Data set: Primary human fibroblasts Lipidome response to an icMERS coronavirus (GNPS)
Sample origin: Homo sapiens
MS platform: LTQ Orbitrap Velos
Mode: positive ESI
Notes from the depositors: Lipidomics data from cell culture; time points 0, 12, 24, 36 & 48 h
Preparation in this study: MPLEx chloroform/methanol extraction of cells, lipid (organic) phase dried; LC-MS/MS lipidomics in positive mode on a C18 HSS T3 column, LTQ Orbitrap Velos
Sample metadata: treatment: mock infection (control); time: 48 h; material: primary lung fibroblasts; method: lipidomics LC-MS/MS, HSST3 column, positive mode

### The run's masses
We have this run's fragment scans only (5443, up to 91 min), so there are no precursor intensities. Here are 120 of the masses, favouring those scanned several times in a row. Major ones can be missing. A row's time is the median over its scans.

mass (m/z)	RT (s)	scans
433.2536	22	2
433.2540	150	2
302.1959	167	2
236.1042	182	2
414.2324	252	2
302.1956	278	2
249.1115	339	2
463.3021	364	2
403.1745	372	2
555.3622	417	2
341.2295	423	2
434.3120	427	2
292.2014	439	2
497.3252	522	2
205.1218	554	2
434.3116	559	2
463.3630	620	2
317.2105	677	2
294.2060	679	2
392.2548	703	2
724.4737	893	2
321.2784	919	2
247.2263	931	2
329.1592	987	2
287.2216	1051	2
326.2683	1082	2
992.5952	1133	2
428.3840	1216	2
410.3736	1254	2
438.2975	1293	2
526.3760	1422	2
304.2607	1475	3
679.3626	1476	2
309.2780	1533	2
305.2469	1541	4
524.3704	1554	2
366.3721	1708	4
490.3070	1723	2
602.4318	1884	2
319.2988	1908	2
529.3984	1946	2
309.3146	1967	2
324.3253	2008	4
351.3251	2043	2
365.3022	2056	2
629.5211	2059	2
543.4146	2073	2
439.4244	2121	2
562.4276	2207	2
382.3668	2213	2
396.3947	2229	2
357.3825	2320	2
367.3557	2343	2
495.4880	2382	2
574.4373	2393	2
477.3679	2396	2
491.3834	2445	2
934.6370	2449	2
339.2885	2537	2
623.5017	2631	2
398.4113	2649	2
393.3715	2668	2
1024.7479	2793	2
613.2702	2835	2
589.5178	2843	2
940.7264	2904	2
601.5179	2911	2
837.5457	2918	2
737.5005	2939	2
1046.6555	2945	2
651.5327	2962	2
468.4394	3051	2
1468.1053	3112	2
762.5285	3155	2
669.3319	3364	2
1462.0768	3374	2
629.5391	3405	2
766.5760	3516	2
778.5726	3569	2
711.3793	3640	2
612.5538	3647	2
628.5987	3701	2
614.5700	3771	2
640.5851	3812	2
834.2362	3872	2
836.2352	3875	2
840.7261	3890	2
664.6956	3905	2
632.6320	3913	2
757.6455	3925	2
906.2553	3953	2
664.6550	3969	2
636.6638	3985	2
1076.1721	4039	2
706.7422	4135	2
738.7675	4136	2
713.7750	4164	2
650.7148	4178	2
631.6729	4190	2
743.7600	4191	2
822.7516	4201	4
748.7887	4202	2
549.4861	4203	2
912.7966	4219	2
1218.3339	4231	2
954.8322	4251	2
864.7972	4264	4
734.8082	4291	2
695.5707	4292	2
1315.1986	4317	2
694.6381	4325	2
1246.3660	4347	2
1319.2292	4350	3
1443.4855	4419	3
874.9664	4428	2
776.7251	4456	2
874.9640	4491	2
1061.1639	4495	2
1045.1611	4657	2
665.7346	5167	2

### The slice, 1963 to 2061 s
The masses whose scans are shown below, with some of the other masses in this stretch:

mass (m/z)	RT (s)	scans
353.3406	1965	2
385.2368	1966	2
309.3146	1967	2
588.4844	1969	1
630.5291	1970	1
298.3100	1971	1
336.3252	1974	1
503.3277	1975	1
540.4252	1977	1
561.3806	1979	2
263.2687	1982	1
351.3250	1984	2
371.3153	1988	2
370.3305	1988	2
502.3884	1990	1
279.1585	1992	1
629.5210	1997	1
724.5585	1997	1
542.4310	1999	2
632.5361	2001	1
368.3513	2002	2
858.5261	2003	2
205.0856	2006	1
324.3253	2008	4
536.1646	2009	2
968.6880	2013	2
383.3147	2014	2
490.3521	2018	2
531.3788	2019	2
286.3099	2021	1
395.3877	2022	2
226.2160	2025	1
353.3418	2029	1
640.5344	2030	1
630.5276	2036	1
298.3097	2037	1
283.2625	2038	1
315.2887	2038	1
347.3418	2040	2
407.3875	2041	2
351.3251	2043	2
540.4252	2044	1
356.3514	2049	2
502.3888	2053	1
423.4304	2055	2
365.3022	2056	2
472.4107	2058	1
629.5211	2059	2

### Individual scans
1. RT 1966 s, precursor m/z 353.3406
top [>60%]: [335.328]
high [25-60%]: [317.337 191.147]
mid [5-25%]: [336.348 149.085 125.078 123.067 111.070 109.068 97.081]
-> Ion formula probably C23H45O2+. Some main peaks are unassigned, so the spectrum may be mixed.

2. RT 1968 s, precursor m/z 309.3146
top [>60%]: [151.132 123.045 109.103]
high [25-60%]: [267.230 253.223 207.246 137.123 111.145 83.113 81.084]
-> Ion formula probably C21H41O+. This scan alone may not settle the call. Some main peaks are unassigned, so the spectrum may be mixed.

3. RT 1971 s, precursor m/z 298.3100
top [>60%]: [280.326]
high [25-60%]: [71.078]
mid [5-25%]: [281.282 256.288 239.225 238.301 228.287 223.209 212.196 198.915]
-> Ion formula probably C19H40NO+.

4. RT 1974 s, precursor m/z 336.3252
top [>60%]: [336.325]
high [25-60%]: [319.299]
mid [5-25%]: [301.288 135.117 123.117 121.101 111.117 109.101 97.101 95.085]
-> A weak lead: FA 22:2 amide, C22H41NO, [M+H]+.
Peaks: 336.325 precursor | 319.299 C22H39O+ loss of NH3 | 301.288 C22H37+ loss of H2O + NH3 | 135.117 C10H15+ | 123.117 C9H15+ | 121.101 C9H13+ | 111.117 C8H15+ | 109.101 C8H13+ | 97.101 C7H13+ | 95.085 C7H11+

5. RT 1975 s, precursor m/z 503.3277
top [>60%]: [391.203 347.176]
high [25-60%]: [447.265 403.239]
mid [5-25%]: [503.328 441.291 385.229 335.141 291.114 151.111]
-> Ion C30H48O4P+, likely [M+H]+ of C30H47O4P; structure open. Class: Benzene and substituted derivatives.
Peaks: 503.328 precursor | 447.265 C26H40O4P+ loss of C4H8 | 403.239 C24H36O3P+ | 391.203 C22H32O4P+ | 347.176 C20H28O3P+ | 335.141 C18H24O4P+ | 291.114 C16H20O3P+ | 151.111 C10H15O+
Candidates for C30H47O4P [M+H]+, with the chance of each: bis(2,4-ditert-butylphenyl) 2-hydroxyethyl phosphite, CC(C)(C)c1ccc(OP(OCCO)Oc2ccc(C(C)(C)C)cc2C(C)(C)C)c(C(C)(C)C)c1 29% | none of these 71%

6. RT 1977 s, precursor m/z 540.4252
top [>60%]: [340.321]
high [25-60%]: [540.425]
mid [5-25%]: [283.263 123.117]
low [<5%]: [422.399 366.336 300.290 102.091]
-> Ion C31H58NO6+, likely [M+H]+ of C31H57NO6; structure open. Class: Fatty Acyls.
Peaks: 540.425 precursor | 366.336 C23H44NO2+ | 340.321 C21H42NO2+ | 300.290 C18H38NO2+ | 283.263 C18H35O2+ | 123.117 C9H15+
Candidates for C31H57NO6 [M+H]+, with the chance of each: CCCCCCCCCCCCCCCC(=O)OCCN1C(C)(C)CC(OC(=O)CCC(=O)O)CC1(C)C (in silico) 22% | none of these 78%

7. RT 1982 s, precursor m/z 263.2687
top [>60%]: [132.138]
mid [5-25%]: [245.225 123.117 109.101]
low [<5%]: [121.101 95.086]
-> Ion formula probably C14H35N2O2+.
Peaks: 132.138 C7H18NO+ | 123.117 C9H15+ | 109.101 C8H13+

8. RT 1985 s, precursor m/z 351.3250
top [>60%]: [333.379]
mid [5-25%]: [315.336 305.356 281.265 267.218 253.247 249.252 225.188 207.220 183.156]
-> Composition C23H43O2+; not identified further. This scan alone may not settle the call. Some main peaks are unassigned, so the spectrum may be mixed.

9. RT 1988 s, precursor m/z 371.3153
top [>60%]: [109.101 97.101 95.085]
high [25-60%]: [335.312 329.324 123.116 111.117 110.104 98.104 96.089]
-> Ion C22H43O4+, likely [M+H]+ of C22H42O4; structure open. This scan alone may not settle the call.
Peaks: 123.116 C9H15+ | 111.117 C8H15+ | 109.101 C8H13+ | 97.101 C7H13+ | 95.085 C7H11+
Candidates for C22H42O4 [M+H]+, with the chance of each: Di(2-ethylhexyl) adipate, CCCCC(CC)COC(=O)CCCCC(=O)OCC(CC)CCCC 11% | 6-hexadecoxy-6-oxohexanoic acid, CCCCCCCCCCCCCCCCOC(=O)CCCCC(=O)O 7% | 6-(2-hexyldecoxy)-6-oxohexanoic acid, CCCCCCCCC(CCCCCC)COC(=O)CCCCC(=O)O 3% | none of these 79%

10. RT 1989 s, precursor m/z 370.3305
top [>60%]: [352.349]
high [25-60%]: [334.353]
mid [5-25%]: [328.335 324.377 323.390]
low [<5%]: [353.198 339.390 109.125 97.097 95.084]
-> Composition C22H44NO3+; not identified further. This scan alone may not settle the call. Some main peaks are unassigned, so the spectrum may be mixed.

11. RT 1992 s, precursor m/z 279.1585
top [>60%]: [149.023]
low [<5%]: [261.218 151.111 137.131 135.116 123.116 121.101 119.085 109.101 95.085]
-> [M+H]+ of C16H22O4. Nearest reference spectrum Dibutyl phthalate, C(C)CCOC(=O)c1ccccc1C(=O)OCCCC; the fit is partial, so an isomer is as likely. Belongs to Benzenoids / Benzene and substituted derivatives.
Peaks: 149.023 C8H5O3+ | 135.116 C10H15+ | 123.116 C9H15+ | 121.101 C9H13+ | 119.085 C9H11+ | 109.101 C8H13+ | 95.085 C7H11+

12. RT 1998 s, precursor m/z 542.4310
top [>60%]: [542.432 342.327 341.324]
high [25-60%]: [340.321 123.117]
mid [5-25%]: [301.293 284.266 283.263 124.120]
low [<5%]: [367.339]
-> Ion formula probably C31H58NO6+. What was isolated is the M+2 isotope of that ion.

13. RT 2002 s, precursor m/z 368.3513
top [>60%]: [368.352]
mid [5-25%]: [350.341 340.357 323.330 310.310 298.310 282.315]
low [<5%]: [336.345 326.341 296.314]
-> Level 4: C23H45NO2 | [M+H]+.
Peaks: 368.352 precursor | 350.341 C23H44NO+ loss of H2O | 340.357 C22H46NO+ loss of CO | 326.341 C21H44NO+ loss of C2H2O | 323.330 C22H43O+ loss of CH3NO | 310.310 C20H40NO+ loss of C3H6O | 298.310 C19H40NO+ loss of C4H6O | 282.315 C19H40N+ loss of C4H6O2

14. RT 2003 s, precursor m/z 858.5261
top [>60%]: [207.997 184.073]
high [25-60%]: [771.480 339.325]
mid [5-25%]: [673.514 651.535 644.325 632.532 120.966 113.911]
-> Composition C46H78NNaO10P+; not identified further. Class: Glycerophospholipids.
Peaks: 339.325 C22H43O2+ | 207.997 C3H8NNaO6P+

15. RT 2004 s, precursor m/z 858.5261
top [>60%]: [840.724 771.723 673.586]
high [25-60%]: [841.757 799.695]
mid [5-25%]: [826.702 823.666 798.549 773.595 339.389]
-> Composition C46H78NNaO10P+; not identified further. This scan alone may not settle the call.

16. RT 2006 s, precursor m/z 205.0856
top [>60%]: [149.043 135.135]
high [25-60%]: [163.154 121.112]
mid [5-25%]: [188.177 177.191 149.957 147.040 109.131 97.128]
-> Ion formula probably C12H13O3+. This scan alone may not settle the call. Some main peaks are unassigned, so the spectrum may be mixed.

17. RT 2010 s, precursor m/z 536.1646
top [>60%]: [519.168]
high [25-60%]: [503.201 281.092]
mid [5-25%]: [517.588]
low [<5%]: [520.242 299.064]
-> Likely siloxane background ion. This scan alone may not settle the call.

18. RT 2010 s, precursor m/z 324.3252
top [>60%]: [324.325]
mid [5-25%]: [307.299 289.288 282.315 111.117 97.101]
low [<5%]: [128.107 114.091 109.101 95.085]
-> Ion C21H42NO+, likely [M+H]+ of C21H41NO; structure open. Class: Fatty Acyls.
Peaks: 324.325 precursor | 307.299 C21H39O+ loss of NH3 | 289.288 C21H37+ loss of H2O + NH3 | 282.315 C19H40N+ loss of C2H2O | 128.107 C7H14NO+ | 114.091 C6H12NO+ | 111.117 C8H15+ | 109.101 C8H13+ | 97.101 C7H13+ | 95.085 C7H11+

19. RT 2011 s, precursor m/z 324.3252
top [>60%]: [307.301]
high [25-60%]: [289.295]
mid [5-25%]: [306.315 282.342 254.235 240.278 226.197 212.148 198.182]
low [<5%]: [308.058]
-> Composition C21H42NO+; not identified further.
Peaks: 307.301 C21H39O+ loss of NH3 | 306.315 C21H40N+ loss of H2O

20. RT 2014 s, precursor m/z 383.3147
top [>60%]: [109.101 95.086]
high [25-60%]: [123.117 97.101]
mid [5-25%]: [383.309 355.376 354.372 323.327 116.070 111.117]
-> Ion formula probably C23H43O4+.
Peaks: 123.117 C9H15+ | 111.117 C8H15+ | 109.101 C8H13+ | 97.101 C7H13+ | 95.086 C7H11+

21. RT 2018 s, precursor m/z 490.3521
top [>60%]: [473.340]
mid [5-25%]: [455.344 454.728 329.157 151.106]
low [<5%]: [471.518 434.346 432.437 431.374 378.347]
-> Ion formula probably C29H48NO5+. This scan alone may not settle the call. Some main peaks are unassigned, so the spectrum may be mixed.

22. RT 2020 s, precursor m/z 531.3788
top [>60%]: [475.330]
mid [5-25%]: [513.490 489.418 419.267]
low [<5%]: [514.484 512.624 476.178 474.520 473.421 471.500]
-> Ion formula probably C31H51N2O5+. Another ion of the same compound would help confirm this.

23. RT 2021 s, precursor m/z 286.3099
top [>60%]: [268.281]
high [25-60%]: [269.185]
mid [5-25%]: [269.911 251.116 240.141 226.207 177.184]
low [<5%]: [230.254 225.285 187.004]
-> Ion formula probably C18H40NO+. Some main peaks are unassigned, so the spectrum may be mixed.

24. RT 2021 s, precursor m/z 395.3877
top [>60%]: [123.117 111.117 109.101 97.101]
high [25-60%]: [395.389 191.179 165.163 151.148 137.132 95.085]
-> Ion C26H51O2+, likely [M+H]+ of C26H50O2; structure open.
Peaks: 395.389 precursor | 191.179 C14H23+ | 165.163 C12H21+ | 151.148 C11H19+ | 137.132 C10H17+ | 123.117 C9H15+ | 111.117 C8H15+ | 109.101 C8H13+ | 97.101 C7H13+ | 95.085 C7H11+

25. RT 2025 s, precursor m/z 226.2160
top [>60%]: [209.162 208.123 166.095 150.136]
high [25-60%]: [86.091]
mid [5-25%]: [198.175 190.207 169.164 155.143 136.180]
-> Ion formula probably C14H28NO+. This scan alone may not settle the call. Some main peaks are unassigned, so the spectrum may be mixed.

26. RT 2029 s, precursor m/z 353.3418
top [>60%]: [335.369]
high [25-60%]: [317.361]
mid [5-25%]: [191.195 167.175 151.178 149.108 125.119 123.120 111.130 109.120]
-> Ion formula probably C23H45O2+. This scan alone may not settle the call. Some main peaks are unassigned, so the spectrum may be mixed.

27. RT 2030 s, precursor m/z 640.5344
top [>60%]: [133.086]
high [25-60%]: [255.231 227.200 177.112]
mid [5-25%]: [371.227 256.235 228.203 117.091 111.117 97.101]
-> Tentatively CCCCCCCCCCCCCCCCCCOCCOCCOCCOCCOCCOCCOCCOCCO or a related isomer (C34H70O9, [M+NH4]+). Class: Organooxygen compounds. This scan alone may not settle the call.
Peaks: 371.227 C16H35O9+ | 255.231 C16H31O2+ | 227.200 C14H27O2+ | 117.091 C6H13O2+ | 111.117 C8H15+ | 97.101 C7H13+

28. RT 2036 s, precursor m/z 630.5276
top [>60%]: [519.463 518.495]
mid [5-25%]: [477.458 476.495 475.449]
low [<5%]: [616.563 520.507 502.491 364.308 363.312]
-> Likely inorganic or metal-containing ion. This scan alone may not settle the call.

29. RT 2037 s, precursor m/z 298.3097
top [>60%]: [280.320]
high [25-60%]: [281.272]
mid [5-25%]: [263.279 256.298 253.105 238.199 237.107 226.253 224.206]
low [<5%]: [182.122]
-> Ion formula probably C19H40NO+. Some main peaks are unassigned, so the spectrum may be mixed.

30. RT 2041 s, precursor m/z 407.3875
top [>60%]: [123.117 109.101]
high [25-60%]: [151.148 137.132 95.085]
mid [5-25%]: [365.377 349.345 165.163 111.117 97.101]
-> Ion C27H51O2+, likely [M+H]+ of C27H50O2; structure open.
Peaks: 365.377 C25H49O+ loss of C2H2O | 349.345 C24H45O+ loss of C3H6O | 165.163 C12H21+ | 151.148 C11H19+ | 137.132 C10H17+ | 123.117 C9H15+ | 111.117 C8H15+ | 109.101 C8H13+ | 97.101 C7H13+ | 95.085 C7H11+

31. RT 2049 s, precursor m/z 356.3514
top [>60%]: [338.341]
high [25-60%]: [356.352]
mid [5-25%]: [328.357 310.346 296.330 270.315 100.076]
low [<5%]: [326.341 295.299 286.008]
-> Ion formula probably C22H46NO2+.
Peaks: 356.352 precursor | 338.341 C22H44NO+ loss of H2O | 328.357 C21H46NO+ loss of CO | 310.346 C21H44N+ loss of CH2O2 | 296.330 C20H42N+ loss of C2H4O2 | 270.315 C18H40N+ loss of C4H6O2 | 100.076 C5H10NO+

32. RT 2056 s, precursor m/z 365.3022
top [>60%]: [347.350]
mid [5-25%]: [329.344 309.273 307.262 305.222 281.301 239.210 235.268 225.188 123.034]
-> Composition C23H41O3+; not identified further. This scan alone may not settle the call. Some main peaks are unassigned, so the spectrum may be mixed.

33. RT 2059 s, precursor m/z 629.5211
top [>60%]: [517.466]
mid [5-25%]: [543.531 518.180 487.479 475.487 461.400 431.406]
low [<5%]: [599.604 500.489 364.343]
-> Likely inorganic or metal-containing ion. This scan alone may not settle the call.

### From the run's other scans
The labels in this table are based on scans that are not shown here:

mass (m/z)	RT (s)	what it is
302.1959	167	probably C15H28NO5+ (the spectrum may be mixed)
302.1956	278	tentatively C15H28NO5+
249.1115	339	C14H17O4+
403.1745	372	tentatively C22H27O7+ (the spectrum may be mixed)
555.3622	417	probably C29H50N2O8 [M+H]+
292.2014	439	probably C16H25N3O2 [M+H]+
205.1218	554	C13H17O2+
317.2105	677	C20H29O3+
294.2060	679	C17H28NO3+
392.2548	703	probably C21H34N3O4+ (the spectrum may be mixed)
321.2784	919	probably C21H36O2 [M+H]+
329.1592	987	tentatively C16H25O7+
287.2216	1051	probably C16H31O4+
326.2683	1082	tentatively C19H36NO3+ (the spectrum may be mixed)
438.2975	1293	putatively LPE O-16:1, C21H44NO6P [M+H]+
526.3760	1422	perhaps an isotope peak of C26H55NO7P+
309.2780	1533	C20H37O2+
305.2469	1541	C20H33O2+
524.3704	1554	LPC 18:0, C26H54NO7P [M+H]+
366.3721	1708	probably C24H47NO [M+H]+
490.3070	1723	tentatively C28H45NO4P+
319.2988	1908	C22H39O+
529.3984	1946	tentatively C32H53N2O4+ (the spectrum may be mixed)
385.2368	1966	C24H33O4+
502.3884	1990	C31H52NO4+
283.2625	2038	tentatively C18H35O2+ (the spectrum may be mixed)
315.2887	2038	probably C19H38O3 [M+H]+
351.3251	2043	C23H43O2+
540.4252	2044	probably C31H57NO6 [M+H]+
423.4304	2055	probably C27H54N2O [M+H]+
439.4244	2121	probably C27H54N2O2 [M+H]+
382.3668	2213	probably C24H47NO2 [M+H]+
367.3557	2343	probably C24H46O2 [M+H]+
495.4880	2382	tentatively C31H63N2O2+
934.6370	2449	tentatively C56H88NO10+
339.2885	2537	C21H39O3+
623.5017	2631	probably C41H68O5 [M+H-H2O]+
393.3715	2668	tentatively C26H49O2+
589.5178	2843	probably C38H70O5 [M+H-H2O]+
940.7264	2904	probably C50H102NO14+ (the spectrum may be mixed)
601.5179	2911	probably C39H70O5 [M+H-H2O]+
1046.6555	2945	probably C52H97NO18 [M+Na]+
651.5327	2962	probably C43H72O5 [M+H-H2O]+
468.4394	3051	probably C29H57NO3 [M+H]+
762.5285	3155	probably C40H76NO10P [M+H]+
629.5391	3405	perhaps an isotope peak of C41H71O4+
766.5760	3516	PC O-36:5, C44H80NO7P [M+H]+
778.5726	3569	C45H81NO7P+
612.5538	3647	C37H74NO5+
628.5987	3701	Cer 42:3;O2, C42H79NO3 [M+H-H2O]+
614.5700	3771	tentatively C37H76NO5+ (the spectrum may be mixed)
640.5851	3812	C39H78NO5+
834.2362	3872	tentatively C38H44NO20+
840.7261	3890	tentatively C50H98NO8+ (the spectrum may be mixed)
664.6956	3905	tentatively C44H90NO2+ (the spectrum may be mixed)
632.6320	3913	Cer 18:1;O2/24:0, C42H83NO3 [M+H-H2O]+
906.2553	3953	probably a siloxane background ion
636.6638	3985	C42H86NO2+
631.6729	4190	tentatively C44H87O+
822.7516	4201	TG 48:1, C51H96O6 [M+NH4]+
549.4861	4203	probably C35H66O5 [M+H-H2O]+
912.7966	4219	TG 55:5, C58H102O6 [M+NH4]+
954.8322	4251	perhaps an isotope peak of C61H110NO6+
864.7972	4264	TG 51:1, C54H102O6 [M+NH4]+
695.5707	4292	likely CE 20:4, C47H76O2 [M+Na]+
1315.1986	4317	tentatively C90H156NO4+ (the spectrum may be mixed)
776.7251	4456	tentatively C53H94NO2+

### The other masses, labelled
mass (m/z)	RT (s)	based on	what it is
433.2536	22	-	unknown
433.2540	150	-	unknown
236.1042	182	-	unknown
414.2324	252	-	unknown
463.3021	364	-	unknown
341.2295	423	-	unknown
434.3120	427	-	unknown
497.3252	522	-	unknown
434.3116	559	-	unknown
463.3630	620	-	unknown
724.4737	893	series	probably an ethoxylated polymer, one of a series with steps of C2H4O
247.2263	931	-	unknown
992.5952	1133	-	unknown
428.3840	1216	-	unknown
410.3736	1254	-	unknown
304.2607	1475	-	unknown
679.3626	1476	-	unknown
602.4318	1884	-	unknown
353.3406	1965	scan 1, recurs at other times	tentatively C23H45O2+ (the spectrum may be mixed) (perhaps background, or a peak's tail)
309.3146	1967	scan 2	tentatively C21H41O+ (the spectrum may be mixed)
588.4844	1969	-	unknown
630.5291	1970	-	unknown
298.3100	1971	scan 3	tentatively C19H40NO+
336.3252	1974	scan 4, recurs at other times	tentatively FA 22:2 amide, C22H41NO [M+H]+, usually a lab contaminant (perhaps background, or a peak's tail)
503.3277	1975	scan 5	probably C30H47O4P [M+H]+
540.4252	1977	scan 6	probably C31H57NO6 [M+H]+
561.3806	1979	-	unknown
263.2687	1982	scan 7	tentatively C14H35N2O2+
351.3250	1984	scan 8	probably C23H43O2+ (the spectrum may be mixed)
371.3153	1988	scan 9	probably C22H42O4 [M+H]+
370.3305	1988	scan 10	probably C22H44NO3+ (the spectrum may be mixed)
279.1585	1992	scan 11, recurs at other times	tentatively Dibutyl phthalate or an isomer, C16H22O4 [M+H]+, usually a lab contaminant (perhaps background, or a peak's tail)
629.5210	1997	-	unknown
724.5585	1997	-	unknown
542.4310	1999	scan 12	perhaps an isotope peak of C31H58NO6+
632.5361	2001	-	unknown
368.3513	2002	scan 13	probably C23H45NO2 [M+H]+
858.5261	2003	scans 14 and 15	C46H78NNaO10P+
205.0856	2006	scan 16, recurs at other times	tentatively C12H13O3+ (the spectrum may be mixed) (perhaps background, or a peak's tail)
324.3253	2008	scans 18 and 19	probably C21H41NO [M+H]+
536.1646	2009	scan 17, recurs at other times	probably a siloxane background ion (perhaps background, or a peak's tail)
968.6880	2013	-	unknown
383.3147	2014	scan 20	tentatively C23H43O4+
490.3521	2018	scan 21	tentatively C29H48NO5+ (the spectrum may be mixed)
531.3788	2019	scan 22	tentatively C31H51N2O5+
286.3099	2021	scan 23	tentatively C18H40NO+ (the spectrum may be mixed)
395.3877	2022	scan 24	probably C26H50O2 [M+H]+
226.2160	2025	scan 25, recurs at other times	tentatively C14H28NO+ (the spectrum may be mixed) (perhaps background, or a peak's tail)
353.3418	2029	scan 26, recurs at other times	tentatively C23H45O2+ (the spectrum may be mixed) (perhaps background, or a peak's tail)
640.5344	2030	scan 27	tentatively CCCCCCCCCCCCCCCCCCOCCOCCOCCOCCOCCOCCOCCOCCO or an isomer, C34H70O9 [M+NH4]+, usually a lab contaminant
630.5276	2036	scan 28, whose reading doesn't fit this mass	unknown
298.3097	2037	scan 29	tentatively C19H40NO+ (the spectrum may be mixed)
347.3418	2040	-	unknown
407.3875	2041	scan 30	probably C27H50O2 [M+H]+
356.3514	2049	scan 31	tentatively C22H46NO2+
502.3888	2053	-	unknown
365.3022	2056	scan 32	probably C23H41O3+ (the spectrum may be mixed)
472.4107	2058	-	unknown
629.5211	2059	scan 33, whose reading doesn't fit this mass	unknown
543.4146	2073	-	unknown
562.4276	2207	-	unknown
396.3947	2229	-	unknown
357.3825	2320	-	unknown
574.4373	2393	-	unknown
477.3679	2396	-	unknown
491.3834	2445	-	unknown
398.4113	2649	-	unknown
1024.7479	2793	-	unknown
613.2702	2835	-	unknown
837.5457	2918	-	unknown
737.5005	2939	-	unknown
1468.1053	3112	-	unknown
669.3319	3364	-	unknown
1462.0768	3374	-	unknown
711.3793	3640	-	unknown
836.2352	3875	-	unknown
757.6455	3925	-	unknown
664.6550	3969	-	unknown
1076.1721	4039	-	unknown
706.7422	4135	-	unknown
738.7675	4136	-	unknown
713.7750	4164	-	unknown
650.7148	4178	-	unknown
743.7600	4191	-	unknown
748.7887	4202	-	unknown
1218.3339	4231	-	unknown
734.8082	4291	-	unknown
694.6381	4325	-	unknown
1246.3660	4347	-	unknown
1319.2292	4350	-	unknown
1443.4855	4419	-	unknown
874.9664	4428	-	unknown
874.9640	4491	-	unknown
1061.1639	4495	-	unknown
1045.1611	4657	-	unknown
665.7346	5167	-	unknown